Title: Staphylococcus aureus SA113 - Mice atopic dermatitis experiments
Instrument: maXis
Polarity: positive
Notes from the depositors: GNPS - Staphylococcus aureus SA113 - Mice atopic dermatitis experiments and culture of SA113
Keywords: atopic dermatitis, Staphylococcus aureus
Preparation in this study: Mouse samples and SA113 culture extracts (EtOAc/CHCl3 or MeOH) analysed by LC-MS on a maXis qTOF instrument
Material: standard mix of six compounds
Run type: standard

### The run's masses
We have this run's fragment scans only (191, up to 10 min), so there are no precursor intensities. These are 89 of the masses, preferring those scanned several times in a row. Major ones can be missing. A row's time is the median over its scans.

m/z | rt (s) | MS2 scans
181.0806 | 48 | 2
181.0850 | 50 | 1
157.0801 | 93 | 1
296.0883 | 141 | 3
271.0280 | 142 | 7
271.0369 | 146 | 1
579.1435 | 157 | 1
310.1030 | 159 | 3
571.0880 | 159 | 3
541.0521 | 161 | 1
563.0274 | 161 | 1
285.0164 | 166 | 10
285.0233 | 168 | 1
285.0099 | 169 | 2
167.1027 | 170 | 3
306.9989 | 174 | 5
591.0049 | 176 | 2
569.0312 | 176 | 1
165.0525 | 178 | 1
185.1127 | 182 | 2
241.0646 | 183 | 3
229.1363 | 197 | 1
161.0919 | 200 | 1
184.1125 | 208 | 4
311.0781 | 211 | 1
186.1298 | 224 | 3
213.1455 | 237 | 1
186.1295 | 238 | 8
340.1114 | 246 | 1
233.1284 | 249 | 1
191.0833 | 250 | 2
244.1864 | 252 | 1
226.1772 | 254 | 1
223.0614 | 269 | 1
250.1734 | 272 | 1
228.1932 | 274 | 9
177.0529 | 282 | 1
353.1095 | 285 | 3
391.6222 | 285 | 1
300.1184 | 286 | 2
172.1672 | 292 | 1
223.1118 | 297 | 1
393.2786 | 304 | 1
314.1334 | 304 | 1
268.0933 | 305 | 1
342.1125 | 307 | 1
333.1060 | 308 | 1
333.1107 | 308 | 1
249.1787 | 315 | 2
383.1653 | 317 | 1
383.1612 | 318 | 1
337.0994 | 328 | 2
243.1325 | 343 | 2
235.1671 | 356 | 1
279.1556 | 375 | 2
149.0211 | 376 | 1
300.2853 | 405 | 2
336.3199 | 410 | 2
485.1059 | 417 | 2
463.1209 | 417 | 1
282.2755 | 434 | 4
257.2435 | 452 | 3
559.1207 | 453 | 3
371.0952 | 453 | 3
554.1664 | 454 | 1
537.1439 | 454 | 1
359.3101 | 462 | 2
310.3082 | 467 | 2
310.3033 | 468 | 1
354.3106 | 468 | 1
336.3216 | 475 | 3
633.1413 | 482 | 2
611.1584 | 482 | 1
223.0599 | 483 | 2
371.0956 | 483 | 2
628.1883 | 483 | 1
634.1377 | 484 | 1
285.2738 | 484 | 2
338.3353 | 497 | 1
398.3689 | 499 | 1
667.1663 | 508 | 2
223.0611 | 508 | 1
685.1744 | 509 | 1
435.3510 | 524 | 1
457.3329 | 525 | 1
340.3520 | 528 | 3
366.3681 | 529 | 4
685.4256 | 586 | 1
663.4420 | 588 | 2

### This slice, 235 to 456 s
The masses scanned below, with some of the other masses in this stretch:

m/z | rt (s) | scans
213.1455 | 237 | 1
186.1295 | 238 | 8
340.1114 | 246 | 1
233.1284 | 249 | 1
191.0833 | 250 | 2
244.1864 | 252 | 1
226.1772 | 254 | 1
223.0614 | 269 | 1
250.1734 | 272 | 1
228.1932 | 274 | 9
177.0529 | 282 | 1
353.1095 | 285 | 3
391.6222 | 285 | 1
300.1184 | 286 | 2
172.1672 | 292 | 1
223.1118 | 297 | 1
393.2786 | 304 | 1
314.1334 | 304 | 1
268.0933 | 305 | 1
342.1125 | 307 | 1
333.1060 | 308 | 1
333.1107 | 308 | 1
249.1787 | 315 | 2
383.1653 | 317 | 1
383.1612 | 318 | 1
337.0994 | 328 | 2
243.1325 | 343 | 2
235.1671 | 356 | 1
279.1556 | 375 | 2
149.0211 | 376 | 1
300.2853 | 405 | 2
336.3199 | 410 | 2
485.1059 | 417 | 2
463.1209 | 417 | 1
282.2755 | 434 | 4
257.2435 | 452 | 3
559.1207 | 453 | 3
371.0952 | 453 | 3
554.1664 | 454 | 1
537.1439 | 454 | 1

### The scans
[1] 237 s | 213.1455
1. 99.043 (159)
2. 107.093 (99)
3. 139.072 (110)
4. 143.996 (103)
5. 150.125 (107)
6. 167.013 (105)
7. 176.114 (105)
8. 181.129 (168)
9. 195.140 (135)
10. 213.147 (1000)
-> Ion formula C10H22NaO3+; adduct and structure open. This ion alone may not settle the call.

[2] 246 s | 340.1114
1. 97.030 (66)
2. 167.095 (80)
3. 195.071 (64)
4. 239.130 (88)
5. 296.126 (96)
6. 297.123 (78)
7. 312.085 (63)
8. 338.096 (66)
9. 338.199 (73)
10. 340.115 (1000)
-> Tentative formulas, best first: C15H19FN3O3S+, score 0.46. Precursor loses C2H4 to 312.085, CO2 to 296.126. By mass alone: 97.030 C5H5O2+.

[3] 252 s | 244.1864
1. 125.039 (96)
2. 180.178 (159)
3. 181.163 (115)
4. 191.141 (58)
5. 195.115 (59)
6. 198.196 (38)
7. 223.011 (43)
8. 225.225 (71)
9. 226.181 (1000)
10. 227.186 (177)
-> Ion C13H26NO3+, likely [M+H]+ of C13H25NO3; structure open. This scan alone may not settle the call.
Peak formulas, by exact mass:
- 226.181 C13H24NO2+ (loss of H2O)

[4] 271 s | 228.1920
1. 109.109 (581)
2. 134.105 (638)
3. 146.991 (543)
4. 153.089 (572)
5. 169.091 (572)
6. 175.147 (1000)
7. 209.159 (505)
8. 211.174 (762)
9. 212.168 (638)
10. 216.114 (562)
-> Ion formula C13H26NO2+; adduct and structure open. This scan alone may not settle the call.

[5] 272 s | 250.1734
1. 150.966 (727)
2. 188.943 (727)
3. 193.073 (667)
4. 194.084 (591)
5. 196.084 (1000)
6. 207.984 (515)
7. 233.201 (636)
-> Tentative composition C13H25NNaO2+. This ion alone may not settle the call.

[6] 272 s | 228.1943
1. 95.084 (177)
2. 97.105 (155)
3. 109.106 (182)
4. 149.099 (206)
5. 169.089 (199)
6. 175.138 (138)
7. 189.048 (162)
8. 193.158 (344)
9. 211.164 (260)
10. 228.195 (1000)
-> Tentative composition C13H26NO2+.

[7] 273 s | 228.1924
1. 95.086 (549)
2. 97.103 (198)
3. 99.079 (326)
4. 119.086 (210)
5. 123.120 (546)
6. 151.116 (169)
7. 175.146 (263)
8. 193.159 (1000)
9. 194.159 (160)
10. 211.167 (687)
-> Tentative composition C13H26NO2+.

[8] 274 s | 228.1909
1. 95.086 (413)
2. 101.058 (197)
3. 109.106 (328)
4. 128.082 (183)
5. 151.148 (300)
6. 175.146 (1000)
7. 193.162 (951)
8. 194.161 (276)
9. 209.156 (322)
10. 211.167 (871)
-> Precursor loses NH3 to 211.167.

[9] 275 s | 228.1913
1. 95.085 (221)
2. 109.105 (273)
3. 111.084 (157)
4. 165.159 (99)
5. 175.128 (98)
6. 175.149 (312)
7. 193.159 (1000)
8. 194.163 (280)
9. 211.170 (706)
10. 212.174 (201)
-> No confident match or formula.

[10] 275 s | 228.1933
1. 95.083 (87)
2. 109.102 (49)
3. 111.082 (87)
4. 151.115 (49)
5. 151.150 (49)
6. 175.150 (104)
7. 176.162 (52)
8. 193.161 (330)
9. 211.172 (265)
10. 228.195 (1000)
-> Ion formula C13H26NO2+; adduct and structure open.

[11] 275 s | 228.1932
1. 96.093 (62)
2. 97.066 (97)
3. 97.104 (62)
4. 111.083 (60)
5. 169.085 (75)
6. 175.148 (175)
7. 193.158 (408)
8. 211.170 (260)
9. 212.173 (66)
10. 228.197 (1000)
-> Tentatively 1-(heptan-2-ylamino)cyclopentane-1-carboxylic acid, CCCCCC(C)NC1(C(=O)O)CCCC1 (C13H25NO2, [M+H]+).
Possible structures for C13H25NO2 [M+H]+ (probability):
- 1-(heptan-2-ylamino)cyclopentane-1-carboxylic acid, CCCCCC(C)NC1(C(=O)O)CCCC1, p=65%
- something else, p=35%
Peak formulas, by exact mass:
- 228.197 C13H26NO2+ precursor
- 211.170 C13H23O2+ (loss of NH3)
- 193.158 C13H21O+ (loss of H2O + NH3)
- 175.148 C13H19+ (loss of 2 H2O + NH3)
- 97.066 C6H9O+

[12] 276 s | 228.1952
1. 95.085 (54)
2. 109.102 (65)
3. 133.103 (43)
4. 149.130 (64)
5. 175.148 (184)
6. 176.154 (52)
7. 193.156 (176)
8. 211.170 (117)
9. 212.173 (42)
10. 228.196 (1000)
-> Ion formula C13H26NO2+; adduct and structure open. This scan alone may not settle the call.

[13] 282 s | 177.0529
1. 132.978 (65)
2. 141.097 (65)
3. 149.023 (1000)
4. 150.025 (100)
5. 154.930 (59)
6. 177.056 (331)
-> Tentative formulas, best first: C10H9O3+, score 0.62. Precursor loses C2H4 to 149.023.

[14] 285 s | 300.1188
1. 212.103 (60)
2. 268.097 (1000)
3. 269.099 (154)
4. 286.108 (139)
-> Ion C17H18NO4+, likely [M+H]+ of C17H17NO4; structure open. Class: Coumarins and derivatives.
Possible structures for C17H17NO4 [M+H]+ (probability):
- COC(=O)c1cc2cc3c4c(c2oc1=O)CCCN4CCC3 (in silico), p=20%
- something else, p=80%
Peak formulas, by exact mass:
- 286.108 C16H16NO4+ (loss of CH2)
- 268.097 C16H14NO3+ (loss of CH4O)

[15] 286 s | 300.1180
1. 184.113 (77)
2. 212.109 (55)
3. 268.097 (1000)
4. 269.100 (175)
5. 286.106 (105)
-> Ion C17H18NO4+, likely [M+H]+ of C17H17NO4; structure open. This scan alone may not settle the call.
Possible structures for C17H17NO4 [M+H]+ (probability):
- COC(=O)c1cc2cc3c4c(c2oc1=O)CCCN4CCC3 (in silico), p=18%
- something else, p=82%
Peak formulas, by exact mass:
- 286.106 C16H16NO4+ (loss of CH2)
- 268.097 C16H14NO3+ (loss of CH4O)
- 212.109 C14H14NO+ (loss of C3H4O3)
- 184.113 C13H14N+

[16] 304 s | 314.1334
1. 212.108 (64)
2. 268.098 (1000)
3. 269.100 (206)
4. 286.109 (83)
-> Likely Coumarin 314, CCOC(=O)c1cc2cc3c4c(c2oc1=O)CCCN4CCC3 (C18H19NO4, [M+H]+).
Possible structures for C18H19NO4 [M+H]+ (probability):
- Coumarin 314, CCOC(=O)c1cc2cc3c4c(c2oc1=O)CCCN4CCC3, p=72%
- something else, p=28%
Peak formulas, by exact mass:
- 286.109 C16H16NO4+ (loss of C2H4)
- 268.098 C16H14NO3+ (loss of C2H6O)
- 212.108 C14H14NO+

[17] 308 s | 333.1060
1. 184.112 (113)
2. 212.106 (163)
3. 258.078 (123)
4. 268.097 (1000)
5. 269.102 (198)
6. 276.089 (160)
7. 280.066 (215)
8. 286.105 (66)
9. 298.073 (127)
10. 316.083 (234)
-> Reads as metal adduct ion.

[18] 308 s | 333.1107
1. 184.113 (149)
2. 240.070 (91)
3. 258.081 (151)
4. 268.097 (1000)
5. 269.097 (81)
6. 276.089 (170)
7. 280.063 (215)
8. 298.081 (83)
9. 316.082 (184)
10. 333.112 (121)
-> Reads as metal adduct ion.

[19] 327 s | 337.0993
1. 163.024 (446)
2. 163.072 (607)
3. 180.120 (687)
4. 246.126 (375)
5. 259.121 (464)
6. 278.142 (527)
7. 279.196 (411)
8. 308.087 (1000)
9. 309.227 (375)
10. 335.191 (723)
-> Ion formula C18H18NaO5+; adduct and structure open. This ion alone may not settle the call.

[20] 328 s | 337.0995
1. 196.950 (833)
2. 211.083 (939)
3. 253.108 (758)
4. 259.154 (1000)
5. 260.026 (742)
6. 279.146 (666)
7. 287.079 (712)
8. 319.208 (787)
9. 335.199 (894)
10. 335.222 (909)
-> Tentative composition C18H18NaO5+. This ion alone may not settle the call.

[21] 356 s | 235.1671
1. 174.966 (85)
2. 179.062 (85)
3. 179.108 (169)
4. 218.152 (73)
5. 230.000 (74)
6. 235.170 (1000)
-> Tentative composition C15H23O2+.

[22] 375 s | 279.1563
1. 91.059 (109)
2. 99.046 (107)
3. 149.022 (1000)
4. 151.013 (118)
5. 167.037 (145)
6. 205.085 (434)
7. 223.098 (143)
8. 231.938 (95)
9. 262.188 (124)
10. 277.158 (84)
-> [M+H]+ of C16H22O4; a weak lead is Dibutyl phthalate, CCCCOC(=O)c1ccccc1C(=O)OCCCC or something close to it. Class: Benzene and substituted derivatives. This scan alone may not settle the call.
Possible structures for C16H22O4 [M+H]+ (probability):
- Dibutyl phthalate, CCCCOC(=O)c1ccccc1C(=O)OCCCC, p=35%
- Butyl isobutyl phthalate, CCCCOC(=O)c1ccccc1C(=O)OCC(C)C, p=17%
- Diisobutyl phthalate, CC(C)COC(=O)c1ccccc1C(=O)OCC(C)C, p=4%
- something else, p=44%
Peak formulas, by exact mass:
- 223.098 C12H15O4+ (loss of C4H8)
- 205.085 C12H13O3+ (loss of C4H10O)
- 149.022 C8H5O3+

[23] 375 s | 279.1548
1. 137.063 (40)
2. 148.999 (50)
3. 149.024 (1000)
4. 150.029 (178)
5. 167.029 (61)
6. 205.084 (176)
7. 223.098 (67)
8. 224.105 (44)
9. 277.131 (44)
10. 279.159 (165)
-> Ion C16H23O4+, likely [M+H]+ of C16H22O4; structure open. Class: Benzene and substituted derivatives. This scan alone may not settle the call.
Possible structures for C16H22O4 [M+H]+ (probability):
- Dibutyl phthalate, CCCCOC(=O)c1ccccc1C(=O)OCCCC, p=10%
- Butyl isobutyl phthalate, CCCCOC(=O)c1ccccc1C(=O)OCC(C)C, p=6%
- something else, p=84%
Peak formulas, by exact mass:
- 279.159 C16H23O4+ precursor
- 223.098 C12H15O4+ (loss of C4H8)
- 149.024 C8H5O3+

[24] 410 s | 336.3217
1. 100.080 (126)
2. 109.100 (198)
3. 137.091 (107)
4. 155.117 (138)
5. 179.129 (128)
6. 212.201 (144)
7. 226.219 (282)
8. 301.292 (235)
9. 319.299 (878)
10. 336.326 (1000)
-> Tentative composition C22H42NO+. This spectrum alone may not be enough to confirm it.
Peak formulas, by exact mass:
- 336.326 C22H42NO+ precursor
- 319.299 C22H39O+ (loss of NH3)
- 301.292 C22H37+ (loss of H2O + NH3)
- 226.219 C14H28NO+
- 212.201 C13H26NO+
- 109.100 C8H13+

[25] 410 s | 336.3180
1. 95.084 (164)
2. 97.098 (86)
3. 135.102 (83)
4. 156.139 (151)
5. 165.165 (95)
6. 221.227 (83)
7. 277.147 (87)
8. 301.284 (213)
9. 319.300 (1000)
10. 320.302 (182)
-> Precursor loses H2O + NH3 to 301.284.

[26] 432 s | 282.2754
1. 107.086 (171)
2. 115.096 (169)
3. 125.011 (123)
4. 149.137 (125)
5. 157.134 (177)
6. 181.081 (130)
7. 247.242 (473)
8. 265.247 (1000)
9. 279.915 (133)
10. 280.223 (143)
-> Ion formula C18H36NO+; adduct and structure open. This scan alone may not settle the call.

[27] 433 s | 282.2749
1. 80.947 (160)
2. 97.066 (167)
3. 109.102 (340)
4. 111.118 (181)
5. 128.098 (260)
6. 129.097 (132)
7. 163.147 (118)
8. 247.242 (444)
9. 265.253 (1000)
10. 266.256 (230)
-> Tentative composition C18H36NO+.
Peak formulas, by exact mass:
- 265.253 C18H33O+ (loss of NH3)
- 247.242 C18H31+ (loss of H2O + NH3)
- 111.118 C8H15+
- 109.102 C8H13+
- 97.066 C6H9O+

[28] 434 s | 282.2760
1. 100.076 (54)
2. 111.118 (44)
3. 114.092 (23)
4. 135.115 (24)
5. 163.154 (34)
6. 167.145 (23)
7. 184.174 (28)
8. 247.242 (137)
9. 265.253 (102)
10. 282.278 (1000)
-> A weak lead: FA 18:1 amide, C18H35NO, [M+H]+.
Peak formulas, by exact mass:
- 282.278 C18H36NO+ precursor
- 265.253 C18H33O+ (loss of NH3)
- 247.242 C18H31+ (loss of H2O + NH3)
- 167.145 C11H19O+
- 114.092 C6H12NO+
- 111.118 C8H15+
- 100.076 C5H10NO+

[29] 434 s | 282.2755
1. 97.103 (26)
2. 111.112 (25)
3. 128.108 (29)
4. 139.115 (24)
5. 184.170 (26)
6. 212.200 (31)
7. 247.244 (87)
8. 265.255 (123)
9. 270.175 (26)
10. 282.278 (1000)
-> Likely the lipid FA 18:1 amide (C18H35NO, [M+H]+).
Peak formulas, by exact mass:
- 282.278 C18H36NO+ precursor
- 265.255 C18H33O+ (loss of NH3)
- 247.244 C18H31+ (loss of H2O + NH3)
- 212.200 C13H26NO+ (loss of C5H10)
- 184.170 C11H22NO+ (loss of C7H14)
- 128.108 C7H14NO+
- 97.103 C7H13+

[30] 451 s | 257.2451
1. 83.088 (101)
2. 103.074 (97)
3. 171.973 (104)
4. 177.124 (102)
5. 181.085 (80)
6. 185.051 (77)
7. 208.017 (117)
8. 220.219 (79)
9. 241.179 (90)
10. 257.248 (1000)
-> Tentative composition C16H33O2+. This scan alone may not settle the call.

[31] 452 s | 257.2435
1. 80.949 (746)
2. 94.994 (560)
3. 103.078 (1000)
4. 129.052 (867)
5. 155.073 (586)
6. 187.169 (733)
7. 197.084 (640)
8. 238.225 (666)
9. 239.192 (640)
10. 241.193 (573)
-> Tentative composition C16H33O2+. This scan alone may not settle the call.

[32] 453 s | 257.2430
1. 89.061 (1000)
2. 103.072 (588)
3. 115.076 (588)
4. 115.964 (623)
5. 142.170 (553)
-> Tentative composition C16H33O2+. This scan alone may not settle the call.

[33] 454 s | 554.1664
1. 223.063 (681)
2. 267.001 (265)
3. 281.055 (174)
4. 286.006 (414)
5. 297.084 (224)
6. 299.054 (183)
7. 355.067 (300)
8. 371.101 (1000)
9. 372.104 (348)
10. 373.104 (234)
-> Ion C17H28N7O14+; neutral C17H27N7O14, RDBE 8; structure open.

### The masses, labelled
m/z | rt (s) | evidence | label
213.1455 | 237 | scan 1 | probably C10H22NaO3+
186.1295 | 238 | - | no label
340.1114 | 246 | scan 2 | no label
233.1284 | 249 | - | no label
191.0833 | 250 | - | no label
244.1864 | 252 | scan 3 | probably C13H25NO3 [M+H]+
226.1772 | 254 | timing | probably [M+H-H2O]+ of the molecule that gives 244.1864 (C13H25NO3)
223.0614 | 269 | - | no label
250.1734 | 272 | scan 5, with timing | probably [M+Na]+ of the molecule that gives 228.1932 (C13H25NO2)
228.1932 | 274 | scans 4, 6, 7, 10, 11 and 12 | tentatively 1-(heptan-2-ylamino)cyclopentane-1-carboxylic acid, C13H25NO2 [M+H]+
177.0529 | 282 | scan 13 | no label
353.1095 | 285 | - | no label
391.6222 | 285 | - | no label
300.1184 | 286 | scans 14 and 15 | probably C17H17NO4 [M+H]+
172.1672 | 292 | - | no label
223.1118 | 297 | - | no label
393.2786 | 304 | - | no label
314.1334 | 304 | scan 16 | likely Coumarin 314, C18H19NO4 [M+H]+, usually a lab contaminant
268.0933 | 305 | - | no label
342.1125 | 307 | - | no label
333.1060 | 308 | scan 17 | probably a metal adduct ion
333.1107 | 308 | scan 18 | probably a metal adduct ion
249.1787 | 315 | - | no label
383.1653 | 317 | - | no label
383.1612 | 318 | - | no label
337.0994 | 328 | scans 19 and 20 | probably C18H18NaO5+
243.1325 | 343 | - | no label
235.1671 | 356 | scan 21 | tentatively C15H23O2+
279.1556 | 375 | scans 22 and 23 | tentatively Dibutyl phthalate or an isomer, C16H22O4 [M+H]+, usually a lab contaminant
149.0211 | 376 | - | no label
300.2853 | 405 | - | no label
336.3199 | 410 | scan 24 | tentatively C22H42NO+
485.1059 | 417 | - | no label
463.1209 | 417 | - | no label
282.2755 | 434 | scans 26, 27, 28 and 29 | likely FA 18:1 amide, C18H35NO [M+H]+, usually a lab contaminant
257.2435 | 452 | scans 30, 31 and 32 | tentatively C16H33O2+
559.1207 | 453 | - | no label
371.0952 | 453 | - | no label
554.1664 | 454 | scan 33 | C17H28N7O14+
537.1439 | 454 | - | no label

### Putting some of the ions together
- At 252 s, 2 masses probably come from one molecule, C13H25NO3: 244.1864 [M+H]+ and 226.1772 [M+H-H2O]+.
- At 274 s, 2 masses probably come from one molecule, tentatively 1-(heptan-2-ylamino)cyclopentane-1-carboxylic acid (C13H25NO2): 228.1932 [M+H]+ and 250.1734 [M+Na]+.